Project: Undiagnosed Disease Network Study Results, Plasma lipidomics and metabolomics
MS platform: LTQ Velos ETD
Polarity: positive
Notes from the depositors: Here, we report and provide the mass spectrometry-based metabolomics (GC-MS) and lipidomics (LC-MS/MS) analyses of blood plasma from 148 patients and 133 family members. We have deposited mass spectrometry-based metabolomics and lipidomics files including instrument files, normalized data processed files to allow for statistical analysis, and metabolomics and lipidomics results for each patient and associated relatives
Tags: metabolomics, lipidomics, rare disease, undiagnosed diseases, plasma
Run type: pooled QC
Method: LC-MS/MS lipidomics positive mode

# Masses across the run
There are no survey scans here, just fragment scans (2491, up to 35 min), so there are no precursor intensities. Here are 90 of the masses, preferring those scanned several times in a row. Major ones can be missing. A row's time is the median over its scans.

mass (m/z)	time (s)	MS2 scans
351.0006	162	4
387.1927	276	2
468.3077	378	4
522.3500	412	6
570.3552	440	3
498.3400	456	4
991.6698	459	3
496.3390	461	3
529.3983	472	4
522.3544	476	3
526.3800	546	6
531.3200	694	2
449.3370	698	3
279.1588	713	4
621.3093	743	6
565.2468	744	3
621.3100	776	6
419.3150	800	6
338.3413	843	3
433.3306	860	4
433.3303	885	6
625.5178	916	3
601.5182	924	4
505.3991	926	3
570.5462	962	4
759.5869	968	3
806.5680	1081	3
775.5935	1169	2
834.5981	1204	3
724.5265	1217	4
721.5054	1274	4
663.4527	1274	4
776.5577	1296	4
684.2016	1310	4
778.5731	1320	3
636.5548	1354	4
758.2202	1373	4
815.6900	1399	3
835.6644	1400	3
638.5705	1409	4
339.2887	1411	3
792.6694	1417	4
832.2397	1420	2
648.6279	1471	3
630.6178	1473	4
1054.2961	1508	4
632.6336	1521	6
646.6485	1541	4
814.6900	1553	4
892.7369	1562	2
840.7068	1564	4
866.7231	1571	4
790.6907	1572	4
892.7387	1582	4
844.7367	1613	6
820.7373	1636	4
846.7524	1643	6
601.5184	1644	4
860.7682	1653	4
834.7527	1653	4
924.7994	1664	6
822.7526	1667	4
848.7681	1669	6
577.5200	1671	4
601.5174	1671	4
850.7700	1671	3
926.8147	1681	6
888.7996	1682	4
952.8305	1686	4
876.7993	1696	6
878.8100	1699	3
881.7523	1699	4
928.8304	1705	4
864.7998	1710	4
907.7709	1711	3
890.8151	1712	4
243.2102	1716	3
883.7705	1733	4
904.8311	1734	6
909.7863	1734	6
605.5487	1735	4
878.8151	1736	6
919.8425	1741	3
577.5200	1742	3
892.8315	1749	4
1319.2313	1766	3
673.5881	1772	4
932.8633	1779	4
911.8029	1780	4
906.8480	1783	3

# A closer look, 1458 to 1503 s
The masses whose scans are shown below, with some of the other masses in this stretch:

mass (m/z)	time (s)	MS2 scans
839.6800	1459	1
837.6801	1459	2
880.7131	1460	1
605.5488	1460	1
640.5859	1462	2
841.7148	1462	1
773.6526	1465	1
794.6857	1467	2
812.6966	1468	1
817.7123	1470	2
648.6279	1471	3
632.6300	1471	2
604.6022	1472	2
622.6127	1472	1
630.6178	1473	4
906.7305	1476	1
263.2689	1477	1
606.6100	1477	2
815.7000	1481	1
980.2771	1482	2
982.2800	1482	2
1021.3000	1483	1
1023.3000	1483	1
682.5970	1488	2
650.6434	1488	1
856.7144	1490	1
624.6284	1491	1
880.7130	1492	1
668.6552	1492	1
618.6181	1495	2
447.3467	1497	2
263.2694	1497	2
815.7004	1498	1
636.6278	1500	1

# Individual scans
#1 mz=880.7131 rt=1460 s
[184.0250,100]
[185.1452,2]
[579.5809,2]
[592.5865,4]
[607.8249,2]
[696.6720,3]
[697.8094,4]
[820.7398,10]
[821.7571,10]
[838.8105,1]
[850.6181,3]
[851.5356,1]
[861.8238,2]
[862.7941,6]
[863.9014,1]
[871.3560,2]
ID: Tentative composition C52H99NO7P+. This scan alone may not settle the call.

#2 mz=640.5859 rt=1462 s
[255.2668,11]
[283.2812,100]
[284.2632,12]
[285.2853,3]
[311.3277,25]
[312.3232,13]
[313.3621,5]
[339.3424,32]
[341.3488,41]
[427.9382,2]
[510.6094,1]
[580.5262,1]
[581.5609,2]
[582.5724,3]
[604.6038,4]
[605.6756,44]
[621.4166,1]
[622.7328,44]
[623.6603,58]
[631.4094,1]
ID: Tentative composition C39H78NO5+. Some main peaks are unassigned, so the spectrum may be mixed.

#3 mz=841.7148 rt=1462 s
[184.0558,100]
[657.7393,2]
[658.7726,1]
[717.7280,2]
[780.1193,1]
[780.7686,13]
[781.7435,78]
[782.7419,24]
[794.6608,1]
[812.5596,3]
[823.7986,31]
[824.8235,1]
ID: Tentative composition C49H98N2O6P+. This scan alone may not settle the call. Some main peaks are unassigned, so the spectrum may be mixed.

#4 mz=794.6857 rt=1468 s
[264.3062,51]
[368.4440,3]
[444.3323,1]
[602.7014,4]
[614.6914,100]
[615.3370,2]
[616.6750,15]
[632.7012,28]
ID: Ion formula C48H92NO7+; adduct and structure open. This scan alone may not settle the call.

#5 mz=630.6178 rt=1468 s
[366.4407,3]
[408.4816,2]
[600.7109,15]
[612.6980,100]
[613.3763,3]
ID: Tentative composition C42H80NO2+. This scan alone may not settle the call. Some main peaks are unassigned, so the spectrum may be mixed.

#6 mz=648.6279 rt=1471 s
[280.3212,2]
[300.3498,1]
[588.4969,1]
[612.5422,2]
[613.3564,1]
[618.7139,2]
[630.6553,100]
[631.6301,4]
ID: Ion formula C42H82NO3+; adduct and structure open. This scan alone may not settle the call. Some main peaks are unassigned, so the spectrum may be mixed.

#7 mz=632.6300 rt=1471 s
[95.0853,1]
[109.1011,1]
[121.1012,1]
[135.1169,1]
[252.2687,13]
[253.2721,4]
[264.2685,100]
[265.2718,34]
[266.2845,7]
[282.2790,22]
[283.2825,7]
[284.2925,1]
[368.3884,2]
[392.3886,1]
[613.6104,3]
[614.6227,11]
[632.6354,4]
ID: Probably Cer 42:1;O2, C42H83NO3, as [M+H-H2O]+. Confidence 0.83.
Annotated peaks:
  632.6354 C42H82NO2+ precursor
  614.6227 C42H80NO+ (H2O lost)
  282.2790 C18H36NO+
  266.2845 C18H36N+
  264.2685 C18H34N+
  252.2687 C17H34N+

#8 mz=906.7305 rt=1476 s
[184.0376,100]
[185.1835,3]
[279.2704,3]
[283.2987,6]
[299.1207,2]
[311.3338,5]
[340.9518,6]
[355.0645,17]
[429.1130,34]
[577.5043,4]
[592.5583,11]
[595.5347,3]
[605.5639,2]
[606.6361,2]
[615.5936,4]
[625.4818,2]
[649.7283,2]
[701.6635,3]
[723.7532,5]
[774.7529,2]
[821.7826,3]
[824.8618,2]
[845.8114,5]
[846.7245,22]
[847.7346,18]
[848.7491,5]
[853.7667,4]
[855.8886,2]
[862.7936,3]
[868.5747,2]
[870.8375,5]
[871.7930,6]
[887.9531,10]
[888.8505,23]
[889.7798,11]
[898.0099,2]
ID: Probably PC O-46:5, C54H100NO7P, as [M+H]+. This scan alone may not settle the call. Confidence 0.71.
Annotated peaks:
  846.7245 C53H99O5P+•
  283.2987 C19H39O+
  184.0376 C4H11NO5P+

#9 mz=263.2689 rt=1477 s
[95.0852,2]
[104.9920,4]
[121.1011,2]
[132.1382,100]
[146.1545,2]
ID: Tentative composition C14H35N2O2+. Confidence 0.74.
Annotated peaks:
  132.1382 C7H18NO+

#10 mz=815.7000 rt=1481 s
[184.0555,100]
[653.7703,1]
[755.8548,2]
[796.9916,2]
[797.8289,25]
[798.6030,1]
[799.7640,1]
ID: Tentative composition C47H96N2O6P+. Some main peaks are unassigned, so the spectrum may be mixed.

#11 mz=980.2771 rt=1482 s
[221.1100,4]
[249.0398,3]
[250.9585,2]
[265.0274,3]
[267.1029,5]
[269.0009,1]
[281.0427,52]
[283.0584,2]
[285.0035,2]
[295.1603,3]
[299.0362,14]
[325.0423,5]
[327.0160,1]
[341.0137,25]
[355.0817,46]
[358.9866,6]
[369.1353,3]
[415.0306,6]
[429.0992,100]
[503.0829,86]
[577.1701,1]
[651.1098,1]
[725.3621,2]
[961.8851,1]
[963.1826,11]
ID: C45H51NNaO22+; most likely C45H51NO22 as [M+Na]+. No structure assigned. This scan alone may not settle the call. Confidence 0.90.
Annotated peaks:
  429.0992 C16H22NaO12+
  415.0306 C19H11O11+
  355.0817 C19H15O7+
  341.0137 C13H9O11+
  281.0427 C14H10NaO5+

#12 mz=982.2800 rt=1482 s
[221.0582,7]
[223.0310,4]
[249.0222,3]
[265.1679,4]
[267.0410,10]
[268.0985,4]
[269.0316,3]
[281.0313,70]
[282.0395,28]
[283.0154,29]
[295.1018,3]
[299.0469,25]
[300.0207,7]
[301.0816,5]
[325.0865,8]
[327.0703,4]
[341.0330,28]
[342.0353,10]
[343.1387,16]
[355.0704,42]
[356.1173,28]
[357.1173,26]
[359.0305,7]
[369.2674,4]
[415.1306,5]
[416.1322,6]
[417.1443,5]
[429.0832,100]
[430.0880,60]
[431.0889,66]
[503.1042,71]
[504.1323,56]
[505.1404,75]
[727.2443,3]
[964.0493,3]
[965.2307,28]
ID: Tentative composition C43H52NO25+. Confidence 0.53.
Annotated peaks:
  505.1404 C17H29O17+
  504.1323 C17H28O17+•
  503.1042 C20H23O15+
  430.0880 C21H18O10+•
  429.0832 C24H15NO7+•
  416.1322 C21H22NO8+
  357.1173 C16H21O9+
  356.1173 C12H22NO11+
  343.1387 C16H23O8+
  325.0865 C22H13O3+
  282.0395 C15H8NO5+

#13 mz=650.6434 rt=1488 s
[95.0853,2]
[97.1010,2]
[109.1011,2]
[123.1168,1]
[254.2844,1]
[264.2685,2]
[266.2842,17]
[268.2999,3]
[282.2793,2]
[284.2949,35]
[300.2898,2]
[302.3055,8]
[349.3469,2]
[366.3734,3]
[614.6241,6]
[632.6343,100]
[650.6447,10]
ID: A weak lead: Cer 42:1;O2, C42H83NO3, [M+H]+. Confidence 0.67.
Annotated peaks:
  650.6447 C42H84NO3+ precursor
  632.6343 C42H82NO2+ (H2O lost)
  614.6241 C42H80NO+ (2 H2O lost)
  302.3055 C18H40NO2+
  284.2949 C18H38NO+
  266.2842 C18H36N+

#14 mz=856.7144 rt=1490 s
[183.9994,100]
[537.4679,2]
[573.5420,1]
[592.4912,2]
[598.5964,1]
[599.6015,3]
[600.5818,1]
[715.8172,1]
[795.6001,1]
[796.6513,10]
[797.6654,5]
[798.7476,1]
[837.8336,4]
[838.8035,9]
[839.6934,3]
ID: Tentative composition C50H99NO7P+. This scan alone may not settle the call. Confidence 0.72.
Annotated peaks:
  183.9994 C3H7NO6P+

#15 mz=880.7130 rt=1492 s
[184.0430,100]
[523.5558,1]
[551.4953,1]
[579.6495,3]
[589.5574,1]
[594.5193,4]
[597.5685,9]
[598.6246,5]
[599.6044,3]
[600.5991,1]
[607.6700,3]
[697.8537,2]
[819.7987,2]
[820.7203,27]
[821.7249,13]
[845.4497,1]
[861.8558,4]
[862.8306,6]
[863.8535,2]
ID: Tentative composition C52H99NO7P+. This scan alone may not settle the call. Confidence 0.79.

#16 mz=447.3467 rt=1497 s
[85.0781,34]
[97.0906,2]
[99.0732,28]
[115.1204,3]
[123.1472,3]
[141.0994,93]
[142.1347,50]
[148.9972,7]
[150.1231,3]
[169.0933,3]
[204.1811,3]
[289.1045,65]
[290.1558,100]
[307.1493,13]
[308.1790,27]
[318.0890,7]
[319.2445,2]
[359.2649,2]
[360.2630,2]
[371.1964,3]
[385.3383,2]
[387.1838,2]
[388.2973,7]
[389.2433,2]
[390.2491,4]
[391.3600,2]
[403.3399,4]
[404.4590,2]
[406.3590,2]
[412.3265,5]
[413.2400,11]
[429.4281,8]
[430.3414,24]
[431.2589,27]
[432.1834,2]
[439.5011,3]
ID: Tentative composition C28H47O4+. This scan alone may not settle the call. Some main peaks are unassigned, so the spectrum may be mixed.

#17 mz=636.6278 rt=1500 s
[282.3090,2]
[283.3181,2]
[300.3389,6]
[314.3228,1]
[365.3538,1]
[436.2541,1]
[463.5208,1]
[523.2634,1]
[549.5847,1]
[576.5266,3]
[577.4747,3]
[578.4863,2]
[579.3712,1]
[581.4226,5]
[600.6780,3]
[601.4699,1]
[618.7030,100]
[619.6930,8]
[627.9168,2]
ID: Tentative composition C41H82NO3+. This scan alone may not settle the call. Some main peaks are unassigned, so the spectrum may be mixed.

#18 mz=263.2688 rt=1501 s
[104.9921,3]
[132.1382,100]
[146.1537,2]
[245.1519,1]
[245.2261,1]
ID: Tentative composition C14H35N2O2+. Confidence 0.74.
Annotated peaks:
  132.1382 C7H18NO+

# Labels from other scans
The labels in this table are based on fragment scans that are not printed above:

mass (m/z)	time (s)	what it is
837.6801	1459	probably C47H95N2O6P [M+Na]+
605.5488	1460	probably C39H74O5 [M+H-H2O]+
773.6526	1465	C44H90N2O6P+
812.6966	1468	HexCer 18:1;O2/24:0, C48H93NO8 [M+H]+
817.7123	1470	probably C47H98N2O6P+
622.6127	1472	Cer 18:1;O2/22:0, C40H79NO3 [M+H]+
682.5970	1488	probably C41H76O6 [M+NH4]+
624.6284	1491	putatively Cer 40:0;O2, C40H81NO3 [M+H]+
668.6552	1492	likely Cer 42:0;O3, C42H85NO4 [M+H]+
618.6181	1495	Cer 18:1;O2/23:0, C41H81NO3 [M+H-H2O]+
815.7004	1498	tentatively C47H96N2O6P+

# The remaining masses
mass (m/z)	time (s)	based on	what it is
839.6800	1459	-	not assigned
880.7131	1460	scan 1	tentatively C52H99NO7P+
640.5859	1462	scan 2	tentatively C39H78NO5+ (the spectrum may be mixed)
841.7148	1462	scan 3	tentatively C49H98N2O6P+ (the spectrum may be mixed)
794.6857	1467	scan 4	probably C48H92NO7+
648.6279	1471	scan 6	probably C42H82NO3+ (the spectrum may be mixed)
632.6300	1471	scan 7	likely Cer 42:1;O2, C42H83NO3 [M+H-H2O]+
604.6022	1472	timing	probably [M+H-H2O]+ of the molecule that gives 622.6127 (Cer 18:1;O2/22:0)
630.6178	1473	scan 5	tentatively C42H80NO2+ (the spectrum may be mixed)
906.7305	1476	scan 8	likely PC O-46:5, C54H100NO7P [M+H]+
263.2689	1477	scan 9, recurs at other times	tentatively C14H35N2O2+ (perhaps background, or a peak's tail)
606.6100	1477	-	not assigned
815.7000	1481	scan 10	tentatively C47H96N2O6P+ (the spectrum may be mixed)
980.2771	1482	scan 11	probably C45H51NO22 [M+Na]+
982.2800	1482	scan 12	tentatively C43H52NO25+
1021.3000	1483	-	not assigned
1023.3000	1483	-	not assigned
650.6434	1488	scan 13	tentatively Cer 42:1;O2, C42H83NO3 [M+H]+
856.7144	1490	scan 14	tentatively C50H99NO7P+
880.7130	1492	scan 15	tentatively C52H99NO7P+
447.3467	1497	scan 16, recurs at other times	tentatively C28H47O4+ (the spectrum may be mixed) (perhaps background, or a peak's tail)
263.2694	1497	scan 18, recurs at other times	tentatively C14H35N2O2+ (perhaps background, or a peak's tail)
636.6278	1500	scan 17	tentatively C41H82NO3+ (the spectrum may be mixed)

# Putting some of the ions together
- At 1472 s, 2 masses probably come from one molecule, Cer 18:1;O2/22:0 (C40H79NO3): 622.6127 [M+H]+ and 604.6022 [M+H-H2O]+.